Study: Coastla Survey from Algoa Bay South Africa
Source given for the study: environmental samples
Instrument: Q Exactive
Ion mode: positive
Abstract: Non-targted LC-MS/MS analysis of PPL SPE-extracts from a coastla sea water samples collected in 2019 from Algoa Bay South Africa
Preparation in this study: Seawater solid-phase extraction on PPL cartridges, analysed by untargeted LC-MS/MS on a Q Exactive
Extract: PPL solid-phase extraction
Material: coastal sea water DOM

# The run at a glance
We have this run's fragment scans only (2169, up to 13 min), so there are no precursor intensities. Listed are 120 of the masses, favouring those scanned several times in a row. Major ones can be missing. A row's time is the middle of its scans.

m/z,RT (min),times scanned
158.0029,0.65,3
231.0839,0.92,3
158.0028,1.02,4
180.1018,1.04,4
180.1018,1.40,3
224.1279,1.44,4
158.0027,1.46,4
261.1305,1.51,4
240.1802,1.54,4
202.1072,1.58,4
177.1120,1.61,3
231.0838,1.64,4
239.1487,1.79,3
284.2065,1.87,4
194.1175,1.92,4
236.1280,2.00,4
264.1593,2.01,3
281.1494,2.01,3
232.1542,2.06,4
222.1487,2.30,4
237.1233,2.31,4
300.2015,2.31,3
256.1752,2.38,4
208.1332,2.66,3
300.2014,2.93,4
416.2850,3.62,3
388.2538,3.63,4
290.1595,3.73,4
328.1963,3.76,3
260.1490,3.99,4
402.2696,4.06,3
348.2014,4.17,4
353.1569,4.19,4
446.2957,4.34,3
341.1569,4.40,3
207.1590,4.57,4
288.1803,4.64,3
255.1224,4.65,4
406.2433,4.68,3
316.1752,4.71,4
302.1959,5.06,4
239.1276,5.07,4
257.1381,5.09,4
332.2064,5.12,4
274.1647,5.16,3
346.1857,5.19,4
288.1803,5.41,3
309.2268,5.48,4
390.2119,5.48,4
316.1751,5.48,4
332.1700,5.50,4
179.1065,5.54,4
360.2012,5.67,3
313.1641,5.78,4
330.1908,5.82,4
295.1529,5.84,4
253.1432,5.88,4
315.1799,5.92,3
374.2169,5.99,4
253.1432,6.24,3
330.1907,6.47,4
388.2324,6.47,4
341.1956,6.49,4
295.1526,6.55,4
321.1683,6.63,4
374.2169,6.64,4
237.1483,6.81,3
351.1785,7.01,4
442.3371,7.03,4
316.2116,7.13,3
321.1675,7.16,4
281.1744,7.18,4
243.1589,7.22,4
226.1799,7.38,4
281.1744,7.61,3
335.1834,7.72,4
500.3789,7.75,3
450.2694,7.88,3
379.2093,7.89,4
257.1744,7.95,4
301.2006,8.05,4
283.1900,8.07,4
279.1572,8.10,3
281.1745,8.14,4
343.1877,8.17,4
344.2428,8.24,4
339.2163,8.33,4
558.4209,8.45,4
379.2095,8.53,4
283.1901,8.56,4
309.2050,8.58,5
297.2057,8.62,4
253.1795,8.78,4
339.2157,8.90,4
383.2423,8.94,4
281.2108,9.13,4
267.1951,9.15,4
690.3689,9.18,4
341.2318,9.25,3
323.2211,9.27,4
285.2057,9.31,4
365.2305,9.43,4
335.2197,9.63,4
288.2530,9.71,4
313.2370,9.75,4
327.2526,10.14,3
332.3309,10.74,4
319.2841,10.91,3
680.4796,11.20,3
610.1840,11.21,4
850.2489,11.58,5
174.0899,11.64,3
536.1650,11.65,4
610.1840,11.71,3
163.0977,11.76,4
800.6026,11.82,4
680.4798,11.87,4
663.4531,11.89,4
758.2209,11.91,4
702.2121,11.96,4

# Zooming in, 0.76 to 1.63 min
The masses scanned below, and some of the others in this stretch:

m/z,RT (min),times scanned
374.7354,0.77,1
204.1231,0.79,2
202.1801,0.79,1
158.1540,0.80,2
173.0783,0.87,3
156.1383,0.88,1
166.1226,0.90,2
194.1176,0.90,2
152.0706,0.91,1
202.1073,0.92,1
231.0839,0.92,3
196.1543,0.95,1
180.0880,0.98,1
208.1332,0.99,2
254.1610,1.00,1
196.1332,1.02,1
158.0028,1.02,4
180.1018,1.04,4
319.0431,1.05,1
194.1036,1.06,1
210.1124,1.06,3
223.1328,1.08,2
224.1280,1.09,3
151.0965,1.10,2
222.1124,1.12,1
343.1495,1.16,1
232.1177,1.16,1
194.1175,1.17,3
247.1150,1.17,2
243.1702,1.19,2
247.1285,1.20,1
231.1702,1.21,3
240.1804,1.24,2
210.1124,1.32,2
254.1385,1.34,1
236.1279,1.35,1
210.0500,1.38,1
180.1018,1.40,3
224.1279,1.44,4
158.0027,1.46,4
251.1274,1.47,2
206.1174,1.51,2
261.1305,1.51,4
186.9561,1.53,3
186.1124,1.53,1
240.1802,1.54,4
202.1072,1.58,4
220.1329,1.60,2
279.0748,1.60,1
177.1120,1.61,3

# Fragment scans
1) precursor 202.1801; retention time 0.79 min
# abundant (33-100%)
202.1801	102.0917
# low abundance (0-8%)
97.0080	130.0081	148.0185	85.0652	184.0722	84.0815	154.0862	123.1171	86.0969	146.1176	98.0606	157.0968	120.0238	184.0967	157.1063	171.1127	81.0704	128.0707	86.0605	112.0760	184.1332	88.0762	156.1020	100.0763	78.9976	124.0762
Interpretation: Ion formula C11H24NO2+; adduct and structure open. (p = 1.00).
Candidates for C11H23NO2 [M+H]+, with the chance of each:
  4-Hydroxy-1-(2-hydroxyethyl)-2,2,6,6-tetramethylpiperidine, CC1(C)CC(O)CC(C)(C)N1CCO, p=0.34
  1-(2-hydroxyethyl)-2,2,5,5-tetramethylpiperidin-4-ol, CC1(C)CN(CCO)C(C)(C)CC1O, p=0.04
  not listed, p=0.62
Assigned peaks:
  202.1801 precursor
  146.1176 C7H16NO2+
  123.1171 C9H15+
  102.0917 C5H12NO+
  86.0969 C5H12N+
  85.0652 C5H9O+
  84.0815 C5H10N+

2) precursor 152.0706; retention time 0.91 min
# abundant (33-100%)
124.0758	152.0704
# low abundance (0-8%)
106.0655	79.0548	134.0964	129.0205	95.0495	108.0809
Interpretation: Ion formula C8H10NO2+; adduct and structure open. (p = 1.00). Likely class: Pyridines and derivatives.
Assigned peaks:
  152.0704 precursor
  124.0758 C7H10NO+
  106.0655 C7H8N+

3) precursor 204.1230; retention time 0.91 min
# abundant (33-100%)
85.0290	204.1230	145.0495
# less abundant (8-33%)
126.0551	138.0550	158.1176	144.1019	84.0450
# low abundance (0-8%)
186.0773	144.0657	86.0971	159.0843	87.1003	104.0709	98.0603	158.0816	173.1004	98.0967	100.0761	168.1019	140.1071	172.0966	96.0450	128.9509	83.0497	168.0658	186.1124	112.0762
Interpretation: C9H18NO4, seen as [M]+; assigned to Acetylcarnitine, CC(=O)OC(CC(=O)O)C[N+](C)(C)C. (p = 0.93).
Candidates for C9H18NO4 [M]+, with the chance of each:
  Acetylcarnitine, CC(=O)OC(CC(=O)O)C[N+](C)(C)C, p=0.93
  not listed, p=0.07
Assigned peaks:
  204.1230 precursor
  158.1176 C8H16NO2+
  145.0495 C6H9O4+ (*CC(CC(=O)O)OC(C)=O)
  144.1019 C7H14NO2+
  144.0657 C6H10NO3+
  138.0550 C7H8NO2+
  126.0551 C6H8NO2+
  86.0971 C5H12N+
  85.0290 C4H5O2+ acylcarnitine marker
  84.0450 C4H6NO+

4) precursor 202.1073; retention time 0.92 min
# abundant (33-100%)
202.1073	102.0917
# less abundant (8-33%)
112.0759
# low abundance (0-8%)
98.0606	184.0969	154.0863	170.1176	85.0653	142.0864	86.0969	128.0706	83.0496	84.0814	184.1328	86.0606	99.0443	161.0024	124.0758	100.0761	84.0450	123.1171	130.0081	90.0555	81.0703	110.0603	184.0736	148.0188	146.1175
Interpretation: Ion formula probably C9H16NO4+. The call may need more than this one scan. (p = 0.79).
Assigned peaks:
  202.1073 precursor
  184.0969 C9H14NO3+
  154.0863 C8H12NO2+
  142.0864 C7H12NO2+
  128.0706 C6H10NO2+
  124.0758 C7H10NO+
  112.0759 C6H10NO+
  102.0917 C5H12NO+
  100.0761 C5H10NO+
  99.0443 C5H7O2+
  98.0606 C5H8NO+
  86.0969 C5H12N+
  86.0606 C4H8NO+
  85.0653 C5H9O+
  84.0814 C5H10N+
  84.0450 C4H6NO+
  83.0496 C5H7O+

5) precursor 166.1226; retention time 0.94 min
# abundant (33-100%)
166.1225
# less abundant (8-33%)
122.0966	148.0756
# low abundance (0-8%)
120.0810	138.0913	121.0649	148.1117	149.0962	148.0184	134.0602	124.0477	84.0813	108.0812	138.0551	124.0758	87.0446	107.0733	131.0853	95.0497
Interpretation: Ion formula C10H16NO+; adduct and structure open. (p = 1.00).
Assigned peaks:
  166.1225 precursor
  149.0962 C10H13O+
  148.1117 C10H14N+
  138.0913 C8H12NO+
  122.0966 C8H12N+
  121.0649 C8H9O+
  120.0810 C8H10N+

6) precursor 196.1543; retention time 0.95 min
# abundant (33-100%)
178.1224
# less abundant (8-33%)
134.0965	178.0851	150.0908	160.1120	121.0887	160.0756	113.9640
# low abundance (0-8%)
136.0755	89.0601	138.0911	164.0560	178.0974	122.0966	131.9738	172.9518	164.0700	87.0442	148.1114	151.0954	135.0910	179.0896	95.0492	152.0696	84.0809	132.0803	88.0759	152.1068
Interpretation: Ion formula probably C8H22NO4+. The call may need more than this one scan.

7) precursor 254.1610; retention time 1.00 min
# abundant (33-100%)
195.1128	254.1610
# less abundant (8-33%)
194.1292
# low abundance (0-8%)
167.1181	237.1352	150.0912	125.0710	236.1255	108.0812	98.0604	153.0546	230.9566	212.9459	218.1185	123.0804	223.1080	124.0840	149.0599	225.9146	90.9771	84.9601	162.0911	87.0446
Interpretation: [M+H]+ of C11H19N5O2; a weak lead is Verpacamide A, NC(N)=NCCCC1NC(=O)C2CCCN2C1=O or something close to it. (p = 0.59). Likely class: Carboxylic acids and derivatives.
Assigned peaks:
  254.1610 precursor
  237.1352 C11H17N4O2+
  195.1128 C10H15N2O2+
  194.1292 C10H16N3O+
  167.1181 C9H15N2O+

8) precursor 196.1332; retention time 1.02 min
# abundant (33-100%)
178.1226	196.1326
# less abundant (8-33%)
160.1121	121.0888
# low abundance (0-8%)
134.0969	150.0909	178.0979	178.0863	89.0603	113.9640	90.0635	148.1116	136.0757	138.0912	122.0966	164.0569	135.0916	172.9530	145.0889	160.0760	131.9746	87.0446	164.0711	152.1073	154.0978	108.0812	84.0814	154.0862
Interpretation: Ion formula C11H18NO2+; adduct and structure open. (p = 1.00).
Assigned peaks:
  196.1326 precursor
  178.1226 C11H16NO+
  160.1121 C11H14N+
  150.0909 C9H12NO+
  134.0969 C9H12N+

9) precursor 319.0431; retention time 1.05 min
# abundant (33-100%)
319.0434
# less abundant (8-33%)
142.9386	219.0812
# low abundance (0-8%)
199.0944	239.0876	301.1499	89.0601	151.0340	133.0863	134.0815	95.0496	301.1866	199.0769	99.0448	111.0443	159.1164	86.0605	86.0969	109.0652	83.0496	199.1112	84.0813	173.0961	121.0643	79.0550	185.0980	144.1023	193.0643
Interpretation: Neutral losses: SO3 to 239.0876. By mass alone: 134.0815 C5H12NO3+, 133.0863 C6H13O3+, 111.0443 C6H7O2+, 109.0652 C7H9O+, 95.0496 C6H7O+, 89.0601 C4H9O2+, 86.0969 C5H12N+, 86.0605 C4H8NO+, 84.0813 C5H10N+, 83.0496 C5H7O+.

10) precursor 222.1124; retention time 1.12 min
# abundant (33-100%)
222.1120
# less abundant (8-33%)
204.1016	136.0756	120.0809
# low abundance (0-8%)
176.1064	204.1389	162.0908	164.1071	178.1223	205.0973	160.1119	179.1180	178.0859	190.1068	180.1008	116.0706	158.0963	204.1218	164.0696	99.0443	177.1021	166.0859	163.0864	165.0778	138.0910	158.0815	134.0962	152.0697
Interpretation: Ion formula C12H16NO3+; adduct and structure open. (p = 0.99).
Candidates for C12H15NO3 [M+H]+, with the chance of each:
  1-[2-hydroxy-4-(4-morpholinyl)phenyl]ethanone, CC(=O)c1ccc(N2CCOCC2)cc1O, p=0.14
  not listed, p=0.86
Assigned peaks:
  222.1120 precursor
  204.1016 C12H14NO2+
  178.1223 C11H16NO+
  178.0859 C10H12NO2+
  176.1064 C11H14NO+
  166.0859 C9H12NO2+
  164.1071 C10H14NO+
  162.0908 C10H12NO+
  160.1119 C11H14N+
  158.0963 C11H12N+
  158.0815 C7H12NO3+
  138.0910 C8H12NO+
  136.0756 C8H10NO+
  134.0962 C9H12N+
  120.0809 C8H10N+
  116.0706 C5H10NO2+
  99.0443 C5H7O2+

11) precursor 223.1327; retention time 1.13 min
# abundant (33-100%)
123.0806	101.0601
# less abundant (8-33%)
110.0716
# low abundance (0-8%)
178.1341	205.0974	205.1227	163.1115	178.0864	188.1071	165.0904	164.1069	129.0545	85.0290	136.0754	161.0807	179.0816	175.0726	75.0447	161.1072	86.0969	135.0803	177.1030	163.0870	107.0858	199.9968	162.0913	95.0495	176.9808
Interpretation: Ion C13H19O3+, likely [M+H]+ of C13H18O3; structure open. (p = 0.95).
Assigned peaks:
  101.0601 C5H9O2+

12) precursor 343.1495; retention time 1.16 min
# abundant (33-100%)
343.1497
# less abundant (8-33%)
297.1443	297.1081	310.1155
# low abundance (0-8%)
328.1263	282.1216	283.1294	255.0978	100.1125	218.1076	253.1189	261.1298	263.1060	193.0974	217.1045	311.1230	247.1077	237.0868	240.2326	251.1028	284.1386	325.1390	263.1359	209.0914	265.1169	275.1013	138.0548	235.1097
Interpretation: Ion C15H23N2O7+, likely [M+H]+ of C15H22N2O7; structure open. (p = 0.95). Likely class: Carboxylic acids and derivatives.
Assigned peaks:
  343.1497 precursor
  328.1263 C14H20N2O7+•
  325.1390 C15H21N2O6+
  310.1155 C14H18N2O6+•
  297.1443 C14H21N2O5+
  297.1081 C13H17N2O6+
  283.1294 C13H19N2O5+
  282.1216 C13H18N2O5+•
  275.1013 C11H17NO7+•
  255.0978 C11H15N2O5+
  253.1189 C12H17N2O4+
  251.1028 C12H15N2O4+
  247.1077 C13H15N2O3+
  237.0868 C11H13N2O4+
  193.0974 C10H13N2O2+
  138.0548 C7H8NO2+
  100.1125 C6H14N+

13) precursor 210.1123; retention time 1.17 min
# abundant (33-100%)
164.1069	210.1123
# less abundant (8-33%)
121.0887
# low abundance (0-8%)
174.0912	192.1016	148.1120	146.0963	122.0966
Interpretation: [M+H]+ of C11H15NO3; best candidate, uncertain: 2-(2-hydroxyethylamino)-3-phenylpropanoic acid, O=C(O)C(Cc1ccccc1)NCCO. (p = 0.64). Likely class: Carboxylic acids and derivatives.
Candidates for C11H15NO3 [M+H]+, with the chance of each:
  2-(2-hydroxyethylamino)-3-phenylpropanoic acid, O=C(O)C(Cc1ccccc1)NCCO, p=0.64
  not listed, p=0.36
Assigned peaks:
  210.1123 precursor
  192.1016 C11H14NO2+
  174.0912 C11H12NO+
  164.1069 C10H14NO+

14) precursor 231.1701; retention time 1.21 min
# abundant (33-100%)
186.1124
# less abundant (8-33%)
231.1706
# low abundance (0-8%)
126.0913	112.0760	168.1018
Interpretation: Ion formula C11H23N2O3+; adduct and structure open. (p = 0.96).
Assigned peaks:
  231.1706 precursor
  186.1124 C9H16NO3+

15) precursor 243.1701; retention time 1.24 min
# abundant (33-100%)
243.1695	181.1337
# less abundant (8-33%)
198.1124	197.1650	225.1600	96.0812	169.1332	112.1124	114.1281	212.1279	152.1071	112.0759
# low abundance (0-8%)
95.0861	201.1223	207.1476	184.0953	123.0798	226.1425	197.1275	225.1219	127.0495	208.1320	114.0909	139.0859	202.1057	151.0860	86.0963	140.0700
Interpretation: Ion formula C12H23N2O3+; adduct and structure open. (p = 0.98).
Assigned peaks:
  243.1695 precursor
  225.1600 C12H21N2O2+
  212.1279 C11H18NO3+
  198.1124 C10H16NO3+
  197.1650 C11H21N2O+
  181.1337 C10H17N2O+
  169.1332 C9H17N2O+
  152.1071 C9H14NO+
  140.0700 C7H10NO2+
  139.0859 C7H11N2O+
  127.0495 C5H7N2O2+
  114.1281 C7H16N+
  114.0909 C6H12NO+
  112.1124 C7H14N+
  112.0759 C6H10NO+
  96.0812 C6H10N+
  95.0861 C7H11+
  86.0963 C5H12N+

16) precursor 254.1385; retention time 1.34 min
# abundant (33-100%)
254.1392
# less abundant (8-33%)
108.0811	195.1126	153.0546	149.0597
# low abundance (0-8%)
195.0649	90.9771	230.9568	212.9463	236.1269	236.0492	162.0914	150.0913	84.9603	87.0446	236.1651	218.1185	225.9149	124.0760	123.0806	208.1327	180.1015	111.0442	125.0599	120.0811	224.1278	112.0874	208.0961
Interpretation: Ion C13H20NO4+, likely [M+H]+ of C13H19NO4; structure open. (p = 0.74).
Assigned peaks:
  254.1392 precursor
  224.1278 C12H18NO3+
  218.1185 C13H16NO2+
  208.1327 C12H18NO2+
  195.0649 C10H11O4+
  180.1015 C10H14NO2+
  162.0914 C10H12NO+
  153.0546 C8H9O3+
  150.0913 C9H12NO+
  149.0597 C9H9O2+
  125.0599 C7H9O2+
  124.0760 C7H10NO+
  120.0811 C8H10N+
  111.0442 C6H7O2+
  108.0811 C7H10N+
  87.0446 C4H7O2+

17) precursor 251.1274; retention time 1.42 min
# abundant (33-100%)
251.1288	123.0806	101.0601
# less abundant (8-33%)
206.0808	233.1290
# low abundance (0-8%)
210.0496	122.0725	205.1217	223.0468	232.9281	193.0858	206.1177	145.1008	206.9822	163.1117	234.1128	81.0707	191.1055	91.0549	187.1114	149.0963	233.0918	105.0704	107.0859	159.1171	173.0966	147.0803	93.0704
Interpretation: Ion C14H19O4+, likely [M+H]+ of C14H18O4; structure open. (p = 0.75).
Candidates for C14H18O4 [M+H]+, with the chance of each:
  CC1=C(C)C(=O)C(C(C)(C)CC(=O)O)=C(C)C1=O, p=0.19
  not listed, p=0.81
Assigned peaks:
  251.1288 precursor
  205.1217 C13H17O2+
  193.0858 C11H13O3+
  187.1114 C13H15O+
  163.1117 C11H15O+
  149.0963 C10H13O+
  145.1008 C11H13+
  122.0725 C8H10O+•
  101.0601 C5H9O2+
  91.0549 C7H7+
  81.0707 C6H9+

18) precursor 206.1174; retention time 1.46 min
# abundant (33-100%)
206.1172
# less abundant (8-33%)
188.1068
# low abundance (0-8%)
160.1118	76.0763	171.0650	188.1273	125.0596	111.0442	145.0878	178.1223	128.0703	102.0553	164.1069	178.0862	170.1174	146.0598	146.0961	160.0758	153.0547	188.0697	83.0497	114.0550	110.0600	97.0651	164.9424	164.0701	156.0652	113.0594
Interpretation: Ion formula C12H16NO2+; adduct and structure open. (p = 0.98).
Assigned peaks:
  206.1172 precursor
  188.1068 C12H14NO+
  178.1223 C11H16NO+
  178.0862 C10H12NO2+
  164.1069 C10H14NO+
  164.0701 C9H10NO2+
  160.1118 C11H14N+
  160.0758 C10H10NO+
  146.0961 C10H12N+
  146.0598 C9H8NO+
  128.0703 C6H10NO2+
  125.0596 C7H9O2+
  114.0550 C5H8NO2+
  113.0594 C6H9O2+
  111.0442 C6H7O2+
  110.0600 C6H8NO+
  102.0553 C4H8NO2+
  97.0651 C6H9O+
  83.0497 C5H7O+
  76.0763 C3H10NO+

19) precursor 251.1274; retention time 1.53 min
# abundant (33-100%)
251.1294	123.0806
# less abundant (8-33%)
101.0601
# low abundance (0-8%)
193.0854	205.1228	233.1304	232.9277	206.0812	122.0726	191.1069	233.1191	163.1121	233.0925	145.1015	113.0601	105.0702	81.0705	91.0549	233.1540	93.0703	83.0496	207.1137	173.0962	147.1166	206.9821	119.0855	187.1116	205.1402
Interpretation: Ion C14H19O4+, likely [M+H]+ of C14H18O4; structure open. (p = 0.76).
Assigned peaks:
  251.1294 precursor
  205.1228 C13H17O2+
  193.0854 C11H13O3+
  191.1069 C12H15O2+
  187.1116 C13H15O+
  173.0962 C12H13O+
  163.1121 C11H15O+
  147.1166 C11H15+
  145.1015 C11H13+
  119.0855 C9H11+
  113.0601 C6H9O2+
  105.0702 C8H9+
  101.0601 C5H9O2+
  93.0703 C7H9+
  91.0549 C7H7+
  83.0496 C5H7O+
  81.0705 C6H9+

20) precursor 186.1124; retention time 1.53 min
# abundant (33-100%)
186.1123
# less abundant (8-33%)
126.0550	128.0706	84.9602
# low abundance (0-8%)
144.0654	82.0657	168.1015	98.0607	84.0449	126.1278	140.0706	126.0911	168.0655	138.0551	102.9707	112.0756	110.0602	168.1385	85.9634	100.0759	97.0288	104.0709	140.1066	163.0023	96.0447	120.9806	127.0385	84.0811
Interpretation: Ion C9H16NO3+, likely [M+H]+ of C9H15NO3; structure open. (p = 0.84).
Assigned peaks:
  186.1123 precursor
  168.1015 C9H14NO2+
  144.0654 C6H10NO3+
  140.1066 C8H14NO+
  140.0706 C7H10NO2+
  138.0551 C7H8NO2+
  128.0706 C6H10NO2+
  127.0385 C6H7O3+
  126.0911 C7H12NO+
  126.0550 C6H8NO2+
  112.0756 C6H10NO+
  110.0602 C6H8NO+
  104.0709 C4H10NO2+
  100.0759 C5H10NO+
  98.0607 C5H8NO+
  97.0288 C5H5O2+
  96.0447 C5H6NO+
  84.0811 C5H10N+
  84.0449 C4H6NO+
  82.0657 C5H8N+

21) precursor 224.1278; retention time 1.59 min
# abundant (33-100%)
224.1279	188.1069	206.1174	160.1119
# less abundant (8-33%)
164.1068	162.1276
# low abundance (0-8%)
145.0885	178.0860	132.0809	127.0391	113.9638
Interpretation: Ion formula C12H18NO3+; adduct and structure open. (p = 1.00).
Assigned peaks:
  224.1279 precursor
  206.1174 C12H16NO2+
  188.1069 C12H14NO+
  164.1068 C10H14NO+
  162.1276 C11H16N+
  160.1119 C11H14N+

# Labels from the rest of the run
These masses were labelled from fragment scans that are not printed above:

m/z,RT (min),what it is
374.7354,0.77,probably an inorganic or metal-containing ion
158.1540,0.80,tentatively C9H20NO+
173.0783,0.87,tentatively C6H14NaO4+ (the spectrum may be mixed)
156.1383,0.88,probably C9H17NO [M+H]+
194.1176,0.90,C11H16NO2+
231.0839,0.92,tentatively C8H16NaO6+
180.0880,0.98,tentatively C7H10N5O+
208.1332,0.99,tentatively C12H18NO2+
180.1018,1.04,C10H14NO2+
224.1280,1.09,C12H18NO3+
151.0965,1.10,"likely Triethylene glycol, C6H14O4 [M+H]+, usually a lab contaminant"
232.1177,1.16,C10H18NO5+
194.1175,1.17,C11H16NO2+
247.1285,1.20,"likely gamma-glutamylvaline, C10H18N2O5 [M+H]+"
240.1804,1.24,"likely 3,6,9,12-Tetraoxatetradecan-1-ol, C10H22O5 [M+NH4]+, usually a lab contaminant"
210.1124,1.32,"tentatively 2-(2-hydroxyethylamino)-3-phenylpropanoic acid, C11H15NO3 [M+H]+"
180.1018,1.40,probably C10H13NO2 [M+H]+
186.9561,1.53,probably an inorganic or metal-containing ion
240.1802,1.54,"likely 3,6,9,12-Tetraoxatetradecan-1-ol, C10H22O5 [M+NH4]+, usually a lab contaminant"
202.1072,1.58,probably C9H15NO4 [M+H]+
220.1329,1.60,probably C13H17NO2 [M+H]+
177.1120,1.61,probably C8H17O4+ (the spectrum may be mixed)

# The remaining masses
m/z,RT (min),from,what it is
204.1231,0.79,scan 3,"Acetylcarnitine, C9H18NO4 [M]+"
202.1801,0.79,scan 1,C11H24NO2+
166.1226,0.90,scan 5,C10H16NO+
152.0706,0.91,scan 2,C8H10NO2+
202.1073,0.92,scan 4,tentatively C9H16NO4+
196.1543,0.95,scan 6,tentatively C8H22NO4+
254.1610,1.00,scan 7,"tentatively Verpacamide A or an isomer, C11H19N5O2 [M+H]+"
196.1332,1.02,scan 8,C11H18NO2+
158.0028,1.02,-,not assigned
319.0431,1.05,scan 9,not assigned
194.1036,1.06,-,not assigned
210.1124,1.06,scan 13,"tentatively 2-(2-hydroxyethylamino)-3-phenylpropanoic acid, C11H15NO3 [M+H]+"
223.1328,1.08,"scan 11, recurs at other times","probably C13H18O3 [M+H]+ (perhaps background, or a peak's tail)"
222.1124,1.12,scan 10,C12H16NO3+
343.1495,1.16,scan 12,probably C15H22N2O7 [M+H]+
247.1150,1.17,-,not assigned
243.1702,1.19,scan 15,C12H23N2O3+
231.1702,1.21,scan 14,C11H23N2O3+
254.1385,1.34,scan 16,probably C13H19NO4 [M+H]+
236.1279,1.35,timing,probably [M+H-H2O]+ of the molecule that gives 254.1385 (C13H19NO4)
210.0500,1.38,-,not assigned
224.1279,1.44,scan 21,C12H18NO3+
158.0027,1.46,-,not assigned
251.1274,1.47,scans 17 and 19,probably C14H18O4 [M+H]+
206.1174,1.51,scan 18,C12H16NO2+
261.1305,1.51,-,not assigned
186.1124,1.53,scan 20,probably C9H15NO3 [M+H]+
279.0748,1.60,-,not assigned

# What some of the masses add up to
- At 1.34 min, 2 masses probably come from one molecule, C13H19NO4: 254.1385 [M+H]+ and 236.1279 [M+H-H2O]+.